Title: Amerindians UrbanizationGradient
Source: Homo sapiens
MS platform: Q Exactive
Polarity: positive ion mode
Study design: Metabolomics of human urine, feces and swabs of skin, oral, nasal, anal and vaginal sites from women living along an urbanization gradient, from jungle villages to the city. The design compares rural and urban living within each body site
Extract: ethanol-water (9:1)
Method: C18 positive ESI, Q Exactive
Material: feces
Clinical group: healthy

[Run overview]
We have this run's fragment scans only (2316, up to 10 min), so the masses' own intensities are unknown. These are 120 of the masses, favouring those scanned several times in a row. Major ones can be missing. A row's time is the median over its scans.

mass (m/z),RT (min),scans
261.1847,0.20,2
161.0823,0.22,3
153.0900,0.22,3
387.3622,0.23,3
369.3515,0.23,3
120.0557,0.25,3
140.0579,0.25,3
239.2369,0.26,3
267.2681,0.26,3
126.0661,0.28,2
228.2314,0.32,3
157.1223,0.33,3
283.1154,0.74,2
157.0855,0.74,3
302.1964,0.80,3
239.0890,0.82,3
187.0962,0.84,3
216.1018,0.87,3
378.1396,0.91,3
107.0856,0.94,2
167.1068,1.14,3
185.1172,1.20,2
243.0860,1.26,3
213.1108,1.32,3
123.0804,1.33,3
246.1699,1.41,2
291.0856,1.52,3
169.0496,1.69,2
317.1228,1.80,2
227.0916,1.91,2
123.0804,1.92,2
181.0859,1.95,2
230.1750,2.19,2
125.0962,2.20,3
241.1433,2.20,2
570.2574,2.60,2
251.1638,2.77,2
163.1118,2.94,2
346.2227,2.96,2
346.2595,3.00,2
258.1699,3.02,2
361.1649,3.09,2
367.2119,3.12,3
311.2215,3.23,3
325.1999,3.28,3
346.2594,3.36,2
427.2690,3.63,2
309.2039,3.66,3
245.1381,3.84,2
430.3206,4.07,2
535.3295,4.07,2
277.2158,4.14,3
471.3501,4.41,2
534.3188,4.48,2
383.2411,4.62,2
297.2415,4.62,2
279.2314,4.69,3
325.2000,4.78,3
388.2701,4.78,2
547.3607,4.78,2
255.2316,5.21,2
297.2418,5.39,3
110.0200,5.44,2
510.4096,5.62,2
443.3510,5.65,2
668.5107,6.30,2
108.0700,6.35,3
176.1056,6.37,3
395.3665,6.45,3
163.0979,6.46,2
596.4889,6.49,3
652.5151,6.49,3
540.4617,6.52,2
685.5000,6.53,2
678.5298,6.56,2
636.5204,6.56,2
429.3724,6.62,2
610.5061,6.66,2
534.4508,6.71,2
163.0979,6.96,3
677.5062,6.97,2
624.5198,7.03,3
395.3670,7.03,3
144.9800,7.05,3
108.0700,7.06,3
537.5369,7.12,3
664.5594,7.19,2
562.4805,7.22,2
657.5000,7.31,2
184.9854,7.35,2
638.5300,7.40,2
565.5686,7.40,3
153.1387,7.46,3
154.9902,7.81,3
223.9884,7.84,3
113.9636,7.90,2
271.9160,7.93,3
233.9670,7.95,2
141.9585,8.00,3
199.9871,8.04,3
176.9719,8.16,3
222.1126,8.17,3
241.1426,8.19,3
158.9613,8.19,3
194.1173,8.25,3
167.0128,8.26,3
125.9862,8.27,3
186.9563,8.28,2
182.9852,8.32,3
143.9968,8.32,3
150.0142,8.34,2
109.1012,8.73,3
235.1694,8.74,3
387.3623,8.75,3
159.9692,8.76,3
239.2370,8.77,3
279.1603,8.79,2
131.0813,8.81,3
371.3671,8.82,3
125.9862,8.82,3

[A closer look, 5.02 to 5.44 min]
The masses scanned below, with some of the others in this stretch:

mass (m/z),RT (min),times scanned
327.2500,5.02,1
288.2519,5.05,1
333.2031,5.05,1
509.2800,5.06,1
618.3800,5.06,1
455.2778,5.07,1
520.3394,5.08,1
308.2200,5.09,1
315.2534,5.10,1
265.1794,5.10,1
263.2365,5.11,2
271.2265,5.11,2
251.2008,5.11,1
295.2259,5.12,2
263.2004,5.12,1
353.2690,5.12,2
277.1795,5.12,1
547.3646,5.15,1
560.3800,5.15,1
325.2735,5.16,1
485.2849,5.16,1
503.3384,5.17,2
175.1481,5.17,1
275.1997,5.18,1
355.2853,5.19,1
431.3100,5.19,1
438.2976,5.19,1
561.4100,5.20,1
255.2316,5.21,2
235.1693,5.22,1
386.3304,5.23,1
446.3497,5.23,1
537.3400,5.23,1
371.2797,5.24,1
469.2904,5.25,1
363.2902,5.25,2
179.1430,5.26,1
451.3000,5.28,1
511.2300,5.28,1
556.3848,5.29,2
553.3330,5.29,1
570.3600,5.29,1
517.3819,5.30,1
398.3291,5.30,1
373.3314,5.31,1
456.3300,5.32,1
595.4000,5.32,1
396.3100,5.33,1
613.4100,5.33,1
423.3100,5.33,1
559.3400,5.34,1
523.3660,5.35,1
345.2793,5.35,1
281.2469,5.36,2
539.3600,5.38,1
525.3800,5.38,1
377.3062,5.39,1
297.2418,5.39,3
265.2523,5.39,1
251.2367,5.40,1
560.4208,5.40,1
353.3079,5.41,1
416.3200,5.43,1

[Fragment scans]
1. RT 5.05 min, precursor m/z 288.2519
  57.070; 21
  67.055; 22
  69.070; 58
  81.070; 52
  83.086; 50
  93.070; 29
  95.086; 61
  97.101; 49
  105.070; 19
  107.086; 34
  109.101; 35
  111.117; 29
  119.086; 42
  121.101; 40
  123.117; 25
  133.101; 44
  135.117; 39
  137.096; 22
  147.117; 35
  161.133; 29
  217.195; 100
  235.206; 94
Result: C16H34NO3+; most likely C16H30O3 as [M+NH4]+. No structure assigned. A better scan would help confirm this.
Peak formulas, by exact mass: 235.206 C16H27O+ (loss of 2 H2O + NH3) | 217.195 C16H25+ | 137.096 C9H13O+ | 123.117 C9H15+ | 119.086 C9H11+ | 111.117 C8H15+ (loss of C8H19NO3) | 109.101 C8H13+ | 107.086 C8H11+ | 105.070 C8H9+ | 97.101 C7H13+ (loss of C9H21NO3) | 95.086 C7H11+ | 93.070 C7H9+ | 83.086 C6H11+ | 81.070 C6H9+ | 69.070 C5H9+ | 67.055 C5H7+ | 57.070 C4H9+

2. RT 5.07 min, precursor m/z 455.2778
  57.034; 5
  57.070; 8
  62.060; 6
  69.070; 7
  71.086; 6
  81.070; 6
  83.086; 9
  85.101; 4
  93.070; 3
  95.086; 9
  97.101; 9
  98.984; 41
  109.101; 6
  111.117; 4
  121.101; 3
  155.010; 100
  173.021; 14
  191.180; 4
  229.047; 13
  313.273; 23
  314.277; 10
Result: C21H44O8P+; most likely C21H43O8P as [M+H]+. No structure assigned.
Peak formulas, by exact mass: 313.273 C19H37O3+ (loss of C2H7O5P) | 229.047 C6H14O7P+ | 173.021 C3H10O6P+ | 155.010 C3H8O5P+ | 111.117 C8H15+ | 109.101 C8H13+ | 98.984 H4O4P+ | 97.101 C7H13+ | 95.086 C7H11+ | 85.101 C6H13+ | 83.086 C6H11+ | 81.070 C6H9+ | 71.086 C5H11+ | 69.070 C5H9+ | 57.070 C4H9+ | 57.034 C3H5O+

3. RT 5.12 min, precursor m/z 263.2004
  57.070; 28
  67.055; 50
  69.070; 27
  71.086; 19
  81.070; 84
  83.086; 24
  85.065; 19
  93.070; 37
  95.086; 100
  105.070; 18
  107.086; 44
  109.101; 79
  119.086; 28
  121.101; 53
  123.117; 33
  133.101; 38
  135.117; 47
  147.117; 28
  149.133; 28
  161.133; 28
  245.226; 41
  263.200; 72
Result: The ion is C17H27O2+.
Peak formulas, by exact mass: 263.200 C17H27O2+ (precursor) | 161.133 C12H17+ (loss of C5H10O2) | 149.133 C11H17+ (loss of C6H10O2) | 123.117 C9H15+ (loss of C8H12O2) | 119.086 C9H11+ (loss of C8H16O2) | 109.101 C8H13+ (loss of C9H14O2) | 107.086 C8H11+ (loss of C9H16O2) | 105.070 C8H9+ (loss of C9H18O2) | 95.086 C7H11+ (loss of C10H16O2) | 93.070 C7H9+ (loss of C10H18O2) | 85.065 C5H9O+ (loss of C12H18O) | 83.086 C6H11+ (loss of C11H16O2) | 81.070 C6H9+ (loss of C11H18O2) | 71.086 C5H11+ (loss of C12H16O2) | 69.070 C5H9+ (loss of C12H18O2) | 67.055 C5H7+ (loss of C12H20O2) | 57.070 C4H9+

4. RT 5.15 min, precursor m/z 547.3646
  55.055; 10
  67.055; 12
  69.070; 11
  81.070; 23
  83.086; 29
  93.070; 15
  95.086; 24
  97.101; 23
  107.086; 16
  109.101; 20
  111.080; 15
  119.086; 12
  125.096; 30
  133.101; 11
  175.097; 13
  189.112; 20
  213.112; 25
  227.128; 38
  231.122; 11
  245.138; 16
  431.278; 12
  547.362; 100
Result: By mass alone: 119.086 C9H11+, 109.101 C8H13+, 107.086 C8H11+, 97.101 C7H13+, 95.086 C7H11+, 93.070 C7H9+, 83.086 C6H11+, 81.070 C6H9+, 69.070 C5H9+, 67.055 C5H7+, 55.055 C4H7+. Candidate ion formulas, none certain: C32H51O7+ 0.46. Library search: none.

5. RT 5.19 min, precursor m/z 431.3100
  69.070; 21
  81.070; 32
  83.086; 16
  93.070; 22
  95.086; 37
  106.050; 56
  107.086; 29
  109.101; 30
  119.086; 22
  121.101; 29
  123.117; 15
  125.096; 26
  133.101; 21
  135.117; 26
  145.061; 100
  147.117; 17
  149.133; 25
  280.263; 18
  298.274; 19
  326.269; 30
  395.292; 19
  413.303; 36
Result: C22H43N2O6+; most likely C22H42N2O6 as [M+H]+. No structure assigned. Class: Carboxylic acids and derivatives.
Peak formulas, by exact mass: 413.303 C22H41N2O5+ (loss of H2O) | 395.292 C22H39N2O4+ (loss of 2 H2O) | 326.269 C19H36NO3+ (loss of C3H7NO3) | 298.274 C18H36NO2+ (loss of C4H7NO4) | 280.263 C18H34NO+ (loss of C4H9NO5) | 149.133 C11H17+ | 145.061 C5H9N2O3+ | 123.117 C9H15+ | 119.086 C9H11+ | 109.101 C8H13+ | 107.086 C8H11+ | 106.050 C3H8NO3+ | 95.086 C7H11+ | 93.070 C7H9+ | 83.086 C6H11+ | 81.070 C6H9+ | 69.070 C5H9+
Chance of each structure for C22H42N2O6 [M+H]+: N-3-hydroxy-13-methyl-hexadecanoyl glycyl-serine, CC(C)CCCCCCCCCCCC(O)CC(=O)NCC(=O)NC(CO)C(=O)O: 11% | CCCCCCCCCCCCCCC(O)CC(=O)NCC(=O)NC(CO)C(=O)O (in silico): 8% | other: 81%

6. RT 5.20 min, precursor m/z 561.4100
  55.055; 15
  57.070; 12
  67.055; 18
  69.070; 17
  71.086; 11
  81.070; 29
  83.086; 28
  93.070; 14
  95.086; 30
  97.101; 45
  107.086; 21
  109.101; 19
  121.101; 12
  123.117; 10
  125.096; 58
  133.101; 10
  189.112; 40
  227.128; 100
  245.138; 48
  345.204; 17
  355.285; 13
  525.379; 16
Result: By mass alone: 123.117 C9H15+, 109.101 C8H13+, 107.086 C8H11+, 97.101 C7H13+, 95.086 C7H11+, 93.070 C7H9+, 83.086 C6H11+, 81.070 C6H9+, 71.086 C5H11+, 69.070 C5H9+, 67.055 C5H7+, 57.070 C4H9+, 55.055 C4H7+. Candidate ion formulas, none certain: C29H57N2O8+ 0.26. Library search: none.

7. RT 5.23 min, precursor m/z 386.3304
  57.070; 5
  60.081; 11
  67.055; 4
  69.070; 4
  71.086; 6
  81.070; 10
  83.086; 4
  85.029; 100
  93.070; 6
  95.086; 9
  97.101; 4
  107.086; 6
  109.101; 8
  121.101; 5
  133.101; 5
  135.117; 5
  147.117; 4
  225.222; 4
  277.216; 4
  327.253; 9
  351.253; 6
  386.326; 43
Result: By mass alone: 109.101 C8H13+, 107.086 C8H11+, 95.086 C7H11+, 93.070 C7H9+, 85.029 C4H5O2+, 81.070 C6H9+, 71.086 C5H11+, 60.081 C3H10N+, 57.070 C4H9+. Often a marker: 85.029 (the acylcarnitine marker); isomers are possible. No confident formula. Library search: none.

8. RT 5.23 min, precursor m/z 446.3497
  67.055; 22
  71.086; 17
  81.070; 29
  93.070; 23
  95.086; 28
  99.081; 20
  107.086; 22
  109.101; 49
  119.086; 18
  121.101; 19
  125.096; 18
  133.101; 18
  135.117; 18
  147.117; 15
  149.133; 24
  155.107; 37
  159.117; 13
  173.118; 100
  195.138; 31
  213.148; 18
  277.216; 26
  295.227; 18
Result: By mass alone: 173.118 C9H17O3+, 159.117 C12H15+, 149.133 C11H17+, 119.086 C9H11+, 109.101 C8H13+, 107.086 C8H11+, 99.081 C6H11O+, 95.086 C7H11+, 93.070 C7H9+, 81.070 C6H9+, 71.086 C5H11+, 67.055 C5H7+. Candidate ion formulas, none certain: C24H48NO6+ 0.11. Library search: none.

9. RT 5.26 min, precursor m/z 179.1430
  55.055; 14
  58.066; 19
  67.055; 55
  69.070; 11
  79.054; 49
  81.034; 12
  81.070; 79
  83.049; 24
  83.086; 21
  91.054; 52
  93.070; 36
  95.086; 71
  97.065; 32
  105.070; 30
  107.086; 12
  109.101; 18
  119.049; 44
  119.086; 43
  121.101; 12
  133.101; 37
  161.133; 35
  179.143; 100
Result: The ion is C12H19O+.
Peak formulas, by exact mass: 179.143 C12H19O+ (precursor) | 161.133 C12H17+ (loss of H2O) | 119.086 C9H11+ (loss of C3H8O) | 109.101 C8H13+ (loss of C4H6O) | 107.086 C8H11+ (loss of C4H8O) | 105.070 C8H9+ (loss of C4H10O) | 97.065 C6H9O+ (loss of C6H10) | 95.086 C7H11+ (loss of C5H8O) | 93.070 C7H9+ (loss of C5H10O) | 91.054 C7H7+ (loss of C5H12O) | 83.086 C6H11+ (loss of C6H8O) | 83.049 C5H7O+ (loss of C7H12) | 81.070 C6H9+ (loss of C6H10O) | 81.034 C5H5O+ (loss of C7H14) | 79.054 C6H7+ (loss of C6H12O) | 69.070 C5H9+ (loss of C7H10O) | 67.055 C5H7+ (loss of C7H12O) | 55.055 C4H7+ (loss of C8H12O)

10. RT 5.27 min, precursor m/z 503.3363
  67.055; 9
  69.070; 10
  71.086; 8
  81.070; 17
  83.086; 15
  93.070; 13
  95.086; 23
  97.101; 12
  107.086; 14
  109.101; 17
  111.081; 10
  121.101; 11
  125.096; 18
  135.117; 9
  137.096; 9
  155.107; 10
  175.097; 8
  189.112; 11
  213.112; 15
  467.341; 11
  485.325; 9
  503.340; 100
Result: The ion is C30H47O6+. A better scan would help confirm this.
Peak formulas, by exact mass: 503.340 C30H47O6+ (precursor) | 485.325 C30H45O5+ (loss of H2O) | 213.112 C11H17O4+ | 189.112 C9H17O4+ | 175.097 C8H15O4+ | 155.107 C9H15O2+ | 137.096 C9H13O+ | 111.081 C7H11O+ | 109.101 C8H13+ | 107.086 C8H11+ | 97.101 C7H13+ | 95.086 C7H11+ | 93.070 C7H9+ | 83.086 C6H11+ | 81.070 C6H9+ | 71.086 C5H11+ | 69.070 C5H9+ | 67.055 C5H7+

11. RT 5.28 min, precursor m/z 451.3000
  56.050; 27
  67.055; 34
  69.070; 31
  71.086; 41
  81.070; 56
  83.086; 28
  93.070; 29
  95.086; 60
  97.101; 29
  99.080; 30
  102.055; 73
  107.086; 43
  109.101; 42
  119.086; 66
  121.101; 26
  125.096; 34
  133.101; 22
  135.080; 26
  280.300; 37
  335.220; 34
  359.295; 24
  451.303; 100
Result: By mass alone: 119.086 C9H11+, 109.101 C8H13+, 107.086 C8H11+, 102.055 C4H8NO2+, 97.101 C7H13+, 95.086 C7H11+, 93.070 C7H9+, 83.086 C6H11+, 81.070 C6H9+, 71.086 C5H11+, 69.070 C5H9+, 67.055 C5H7+, 56.050 C3H6N+. Candidate ion formulas, none certain: C25H43N2O3S+ 0.09; C21H43N2O8+ 0.09. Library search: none.

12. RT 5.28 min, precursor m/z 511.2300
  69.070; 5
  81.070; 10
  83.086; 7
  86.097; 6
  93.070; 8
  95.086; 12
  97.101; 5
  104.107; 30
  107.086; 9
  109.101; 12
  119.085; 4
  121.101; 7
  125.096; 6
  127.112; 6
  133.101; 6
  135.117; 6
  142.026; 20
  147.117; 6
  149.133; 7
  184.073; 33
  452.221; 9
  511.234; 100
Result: By mass alone: 149.133 C11H17+, 119.085 C9H11+, 109.101 C8H13+, 107.086 C8H11+, 104.107 C5H14NO+, 97.101 C7H13+, 95.086 C7H11+, 93.070 C7H9+, 86.097 C5H12N+, 83.086 C6H11+, 81.070 C6H9+, 69.070 C5H9+. Often a marker: 104.107 (choline); isomers are possible. Candidate ion formulas, none certain: C24H35N2O10+ 0.09. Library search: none.

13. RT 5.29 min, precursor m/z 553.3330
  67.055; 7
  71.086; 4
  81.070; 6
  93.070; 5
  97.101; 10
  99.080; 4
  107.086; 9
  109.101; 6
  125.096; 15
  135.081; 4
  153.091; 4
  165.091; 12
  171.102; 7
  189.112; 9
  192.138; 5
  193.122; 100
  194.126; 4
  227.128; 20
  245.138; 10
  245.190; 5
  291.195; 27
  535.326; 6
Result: Tentative composition C28H50NaO9+.
Peak formulas, by exact mass: 535.326 C28H48NaO8+ (loss of H2O) | 245.190 C17H25O+ | 245.138 C12H21O5+ | 227.128 C12H19O4+ | 193.122 C12H17O2+ | 189.112 C9H17O4+ | 171.102 C9H15O3+ | 165.091 C10H13O2+ | 135.081 C9H11O+ | 109.101 C8H13+ | 107.086 C8H11+ | 99.080 C6H11O+ | 97.101 C7H13+ | 93.070 C7H9+ | 81.070 C6H9+ | 71.086 C5H11+ | 67.055 C5H7+

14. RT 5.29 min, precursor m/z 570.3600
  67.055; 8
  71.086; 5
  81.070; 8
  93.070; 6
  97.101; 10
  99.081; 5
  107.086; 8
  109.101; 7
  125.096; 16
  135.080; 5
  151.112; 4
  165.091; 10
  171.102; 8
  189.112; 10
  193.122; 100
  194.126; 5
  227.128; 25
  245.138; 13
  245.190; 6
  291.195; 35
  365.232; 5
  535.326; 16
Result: Tentative composition C28H53NNaO9+. This ion alone may not settle the call.
Peak formulas, by exact mass: 291.195 C18H27O3+ | 245.190 C17H25O+ | 245.138 C12H21O5+ | 227.128 C12H19O4+ | 193.122 C12H17O2+ | 189.112 C9H17O4+ | 171.102 C9H15O3+ | 165.091 C10H13O2+ | 151.112 C10H15O+ | 135.080 C9H11O+ | 109.101 C8H13+ | 107.086 C8H11+ | 99.081 C6H11O+ | 97.101 C7H13+ | 93.070 C7H9+ | 81.070 C6H9+ | 71.086 C5H11+ | 67.055 C5H7+

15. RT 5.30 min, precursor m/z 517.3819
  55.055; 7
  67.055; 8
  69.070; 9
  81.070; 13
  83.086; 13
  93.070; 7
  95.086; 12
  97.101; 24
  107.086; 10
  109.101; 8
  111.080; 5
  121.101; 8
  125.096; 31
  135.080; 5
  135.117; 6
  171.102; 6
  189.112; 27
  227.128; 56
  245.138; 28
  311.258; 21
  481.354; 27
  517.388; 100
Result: By mass alone: 171.102 C9H15O3+, 109.101 C8H13+, 107.086 C8H11+, 97.101 C7H13+, 95.086 C7H11+, 93.070 C7H9+, 83.086 C6H11+, 81.070 C6H9+, 69.070 C5H9+, 67.055 C5H7+, 55.055 C4H7+. Candidate ion formulas, none certain: C27H53N2O7+ 0.18. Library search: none.

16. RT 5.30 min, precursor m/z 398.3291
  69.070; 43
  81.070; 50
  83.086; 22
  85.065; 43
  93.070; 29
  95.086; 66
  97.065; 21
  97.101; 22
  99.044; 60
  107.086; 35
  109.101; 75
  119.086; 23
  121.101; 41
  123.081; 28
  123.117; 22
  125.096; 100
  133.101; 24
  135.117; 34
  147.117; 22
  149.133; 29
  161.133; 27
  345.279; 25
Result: C23H44NO4+; most likely C23H40O4 as [M+NH4]+. No structure assigned.
Peak formulas, by exact mass: 345.279 C23H37O2+ (loss of 2 H2O + NH3) | 161.133 C12H17+ | 149.133 C11H17+ | 123.117 C9H15+ | 119.086 C9H11+ | 109.101 C8H13+ | 107.086 C8H11+ | 99.044 C5H7O2+ | 97.101 C7H13+ | 97.065 C6H9O+ | 95.086 C7H11+ | 93.070 C7H9+ | 85.065 C5H9O+ | 83.086 C6H11+ | 81.070 C6H9+ | 69.070 C5H9+

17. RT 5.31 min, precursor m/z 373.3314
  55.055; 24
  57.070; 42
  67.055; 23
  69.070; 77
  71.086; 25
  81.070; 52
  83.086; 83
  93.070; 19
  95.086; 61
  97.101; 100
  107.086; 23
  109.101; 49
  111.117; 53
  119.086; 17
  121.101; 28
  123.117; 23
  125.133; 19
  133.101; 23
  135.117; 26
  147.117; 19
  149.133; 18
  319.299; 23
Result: [M+H]+ of C22H44O4; a weak lead is 11,14-dihydroxydocosanoic acid, CCCCCCCCC(O)CCC(O)CCCCCCCCCC(=O)O or something close to it.
Peak formulas, by exact mass: 319.299 C22H39O+ (loss of 3 H2O) | 149.133 C11H17+ | 125.133 C9H17+ | 123.117 C9H15+ | 119.086 C9H11+ | 111.117 C8H15+ | 109.101 C8H13+ | 107.086 C8H11+ | 97.101 C7H13+ | 95.086 C7H11+ | 93.070 C7H9+ | 83.086 C6H11+ | 81.070 C6H9+ | 71.086 C5H11+ | 69.070 C5H9+ | 67.055 C5H7+ | 57.070 C4H9+ | 55.055 C4H7+

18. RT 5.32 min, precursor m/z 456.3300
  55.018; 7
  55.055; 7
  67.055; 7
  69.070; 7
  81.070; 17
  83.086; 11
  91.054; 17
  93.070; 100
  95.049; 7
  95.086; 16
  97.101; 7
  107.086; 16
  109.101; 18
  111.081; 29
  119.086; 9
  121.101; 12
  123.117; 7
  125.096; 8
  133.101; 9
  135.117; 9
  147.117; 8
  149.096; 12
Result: By mass alone: 123.117 C9H15+, 119.086 C9H11+, 109.101 C8H13+, 107.086 C8H11+, 97.101 C7H13+, 95.086 C7H11+, 93.070 C7H9+, 91.054 C7H7+, 83.086 C6H11+, 81.070 C6H9+, 69.070 C5H9+, 67.055 C5H7+, 55.055 C4H7+, 55.018 C3H3O+. Often a marker: 91.054 (benzyl or tropylium); isomers are possible. Candidate ion formulas, none certain: C25H46NO6+ 0.37. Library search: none.

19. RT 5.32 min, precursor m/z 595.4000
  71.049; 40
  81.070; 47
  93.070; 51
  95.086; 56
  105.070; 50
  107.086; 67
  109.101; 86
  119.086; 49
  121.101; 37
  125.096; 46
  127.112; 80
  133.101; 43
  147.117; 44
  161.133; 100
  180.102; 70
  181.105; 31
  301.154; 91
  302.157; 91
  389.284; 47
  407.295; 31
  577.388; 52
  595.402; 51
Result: Tentative composition C37H55O6+.
Peak formulas, by exact mass: 595.402 C37H55O6+ (precursor) | 577.388 C37H53O5+ (loss of H2O) | 407.295 C28H39O2+ (loss of C9H16O4) | 389.284 C28H37O+ | 161.133 C12H17+ | 127.112 C8H15O+ | 119.086 C9H11+ | 109.101 C8H13+ | 107.086 C8H11+ | 105.070 C8H9+ | 95.086 C7H11+ | 93.070 C7H9+ | 81.070 C6H9+ | 71.049 C4H7O+

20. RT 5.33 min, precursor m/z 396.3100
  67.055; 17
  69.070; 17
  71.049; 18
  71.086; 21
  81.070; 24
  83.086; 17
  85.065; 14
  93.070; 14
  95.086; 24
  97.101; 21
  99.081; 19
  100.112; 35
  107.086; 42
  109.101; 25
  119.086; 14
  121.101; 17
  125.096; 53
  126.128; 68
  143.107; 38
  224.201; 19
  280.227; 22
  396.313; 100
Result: The ion is C23H42NO4+.
Peak formulas, by exact mass: 396.313 C23H42NO4+ (precursor) | 280.227 C17H30NO2+ (loss of C6H12O2) | 224.201 C14H26NO+ (loss of C9H16O3) | 143.107 C8H15O2+ | 126.128 C8H16N+ | 119.086 C9H11+ | 109.101 C8H13+ | 107.086 C8H11+ | 100.112 C6H14N+ | 99.081 C6H11O+ | 97.101 C7H13+ | 95.086 C7H11+ | 93.070 C7H9+ | 85.065 C5H9O+ | 83.086 C6H11+ | 81.070 C6H9+ | 71.086 C5H11+ | 71.049 C4H7O+ | 69.070 C5H9+ | 67.055 C5H7+

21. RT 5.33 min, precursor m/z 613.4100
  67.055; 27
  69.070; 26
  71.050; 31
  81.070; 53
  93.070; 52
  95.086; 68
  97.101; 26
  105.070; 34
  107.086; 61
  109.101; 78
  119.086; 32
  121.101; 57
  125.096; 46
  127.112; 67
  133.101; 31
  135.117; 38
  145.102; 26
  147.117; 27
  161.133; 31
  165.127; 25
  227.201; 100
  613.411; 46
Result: Tentative composition C37H57O7+. This ion alone may not settle the call.
Peak formulas, by exact mass: 613.411 C37H57O7+ (precursor) | 227.201 C14H27O2+ | 165.127 C11H17O+ | 161.133 C12H17+ | 145.102 C11H13+ | 127.112 C8H15O+ | 119.086 C9H11+ | 109.101 C8H13+ | 107.086 C8H11+ | 105.070 C8H9+ | 97.101 C7H13+ | 95.086 C7H11+ | 93.070 C7H9+ | 81.070 C6H9+ | 71.050 C4H7O+ | 69.070 C5H9+ | 67.055 C5H7+

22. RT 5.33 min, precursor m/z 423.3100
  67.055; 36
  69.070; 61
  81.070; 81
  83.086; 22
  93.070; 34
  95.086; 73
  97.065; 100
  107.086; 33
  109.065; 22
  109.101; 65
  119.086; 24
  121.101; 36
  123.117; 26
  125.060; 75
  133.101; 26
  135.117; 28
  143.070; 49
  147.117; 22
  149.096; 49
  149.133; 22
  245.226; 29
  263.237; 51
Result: C25H43O5+; most likely C25H42O5 as [M+H]+. No structure assigned.
Peak formulas, by exact mass: 263.237 C18H31O+ (loss of C7H12O4) | 245.226 C18H29+ (loss of C7H14O5) | 149.133 C11H17+ | 149.096 C10H13O+ | 143.070 C7H11O3+ | 125.060 C7H9O2+ | 123.117 C9H15+ | 119.086 C9H11+ | 109.101 C8H13+ | 109.065 C7H9O+ | 107.086 C8H11+ | 97.065 C6H9O+ | 95.086 C7H11+ | 93.070 C7H9+ | 83.086 C6H11+ | 81.070 C6H9+ | 69.070 C5H9+ | 67.055 C5H7+

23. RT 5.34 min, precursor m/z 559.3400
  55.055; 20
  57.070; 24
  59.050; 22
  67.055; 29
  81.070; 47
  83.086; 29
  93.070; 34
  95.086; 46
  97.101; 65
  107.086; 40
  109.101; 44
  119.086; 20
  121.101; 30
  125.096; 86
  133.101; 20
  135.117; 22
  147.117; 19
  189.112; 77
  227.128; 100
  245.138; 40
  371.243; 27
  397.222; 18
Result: By mass alone: 119.086 C9H11+, 109.101 C8H13+, 107.086 C8H11+, 97.101 C7H13+, 95.086 C7H11+, 93.070 C7H9+, 83.086 C6H11+, 81.070 C6H9+, 67.055 C5H7+, 59.050 C3H7O+, 57.070 C4H9+, 55.055 C4H7+. Candidate ion formulas, none certain: C29H52O8P+ 0.40; C36H47O5+ 0.12. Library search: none.

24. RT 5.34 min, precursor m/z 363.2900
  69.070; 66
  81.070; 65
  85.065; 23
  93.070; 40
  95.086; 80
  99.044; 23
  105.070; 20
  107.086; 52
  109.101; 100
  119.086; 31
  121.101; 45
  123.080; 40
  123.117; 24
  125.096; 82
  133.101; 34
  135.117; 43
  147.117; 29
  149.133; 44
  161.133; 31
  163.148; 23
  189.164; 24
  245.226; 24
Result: The ion is C23H39O3+.
Peak formulas, by exact mass: 245.226 C18H29+ (loss of C5H10O3) | 189.164 C14H21+ (loss of C9H18O3) | 163.148 C12H19+ | 161.133 C12H17+ | 149.133 C11H17+ | 123.117 C9H15+ | 119.086 C9H11+ | 109.101 C8H13+ | 107.086 C8H11+ | 105.070 C8H9+ | 99.044 C5H7O2+ | 95.086 C7H11+ | 93.070 C7H9+ | 85.065 C5H9O+ | 81.070 C6H9+ | 69.070 C5H9+

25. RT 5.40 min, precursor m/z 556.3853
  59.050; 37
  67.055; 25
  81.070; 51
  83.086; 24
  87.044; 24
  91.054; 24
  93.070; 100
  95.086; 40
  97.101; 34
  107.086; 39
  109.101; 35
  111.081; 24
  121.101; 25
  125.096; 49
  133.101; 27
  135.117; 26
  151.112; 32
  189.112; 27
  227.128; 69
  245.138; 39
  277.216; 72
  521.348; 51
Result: Tentative composition C30H54NO8+. This ion alone may not settle the call.
Peak formulas, by exact mass: 521.348 C30H49O7+ (loss of H2O + NH3) | 277.216 C18H29O2+ | 245.138 C12H21O5+ | 227.128 C12H19O4+ | 189.112 C9H17O4+ | 151.112 C10H15O+ | 111.081 C7H11O+ | 109.101 C8H13+ | 107.086 C8H11+ | 97.101 C7H13+ | 95.086 C7H11+ | 93.070 C7H9+ | 91.054 C7H7+ | 87.044 C4H7O2+ | 83.086 C6H11+ | 81.070 C6H9+ | 67.055 C5H7+ | 59.050 C3H7O+

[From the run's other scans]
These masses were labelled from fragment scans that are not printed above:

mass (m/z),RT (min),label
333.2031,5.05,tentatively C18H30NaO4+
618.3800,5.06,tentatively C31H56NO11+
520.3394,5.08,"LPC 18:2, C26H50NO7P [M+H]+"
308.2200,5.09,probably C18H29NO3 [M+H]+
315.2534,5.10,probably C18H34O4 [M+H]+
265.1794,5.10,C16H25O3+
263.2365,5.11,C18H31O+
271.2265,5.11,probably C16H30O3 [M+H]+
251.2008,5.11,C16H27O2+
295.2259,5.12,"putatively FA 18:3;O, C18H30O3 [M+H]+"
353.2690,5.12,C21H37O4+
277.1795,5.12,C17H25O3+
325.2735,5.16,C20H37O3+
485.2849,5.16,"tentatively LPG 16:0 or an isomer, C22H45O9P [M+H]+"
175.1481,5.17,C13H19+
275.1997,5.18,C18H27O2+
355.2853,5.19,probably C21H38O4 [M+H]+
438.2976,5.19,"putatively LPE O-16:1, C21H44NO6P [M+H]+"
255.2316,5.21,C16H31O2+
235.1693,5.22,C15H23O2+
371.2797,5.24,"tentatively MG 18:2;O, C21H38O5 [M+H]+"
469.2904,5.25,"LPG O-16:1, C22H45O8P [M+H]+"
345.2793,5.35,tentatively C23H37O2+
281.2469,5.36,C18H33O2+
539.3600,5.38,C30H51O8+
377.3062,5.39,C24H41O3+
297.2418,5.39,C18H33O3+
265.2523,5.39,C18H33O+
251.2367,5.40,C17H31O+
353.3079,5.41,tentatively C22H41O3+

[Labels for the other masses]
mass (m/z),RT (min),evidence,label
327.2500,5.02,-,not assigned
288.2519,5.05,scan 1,probably C16H30O3 [M+NH4]+
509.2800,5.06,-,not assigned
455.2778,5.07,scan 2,probably C21H43O8P [M+H]+
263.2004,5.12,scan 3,C17H27O2+
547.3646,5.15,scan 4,not assigned
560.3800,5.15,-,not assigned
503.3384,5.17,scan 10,probably C30H47O6+
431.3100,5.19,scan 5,probably C22H42N2O6 [M+H]+
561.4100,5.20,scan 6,not assigned
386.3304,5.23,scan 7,not assigned
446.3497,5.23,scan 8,not assigned
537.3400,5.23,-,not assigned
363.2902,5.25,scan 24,C23H39O3+
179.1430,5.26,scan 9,C12H19O+
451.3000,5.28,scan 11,not assigned
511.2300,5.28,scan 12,not assigned
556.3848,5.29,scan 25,tentatively C30H54NO8+
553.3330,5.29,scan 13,tentatively C28H50NaO9+
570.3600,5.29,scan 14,tentatively C28H53NNaO9+
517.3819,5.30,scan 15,not assigned
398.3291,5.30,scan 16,probably C23H40O4 [M+NH4]+
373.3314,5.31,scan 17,"tentatively 11,14-dihydroxydocosanoic acid or an isomer, C22H44O4 [M+H]+"
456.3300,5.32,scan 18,not assigned
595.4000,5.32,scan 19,tentatively C37H55O6+
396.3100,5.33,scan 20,C23H42NO4+
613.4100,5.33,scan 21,tentatively C37H57O7+
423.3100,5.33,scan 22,probably C25H42O5 [M+H]+
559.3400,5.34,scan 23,not assigned
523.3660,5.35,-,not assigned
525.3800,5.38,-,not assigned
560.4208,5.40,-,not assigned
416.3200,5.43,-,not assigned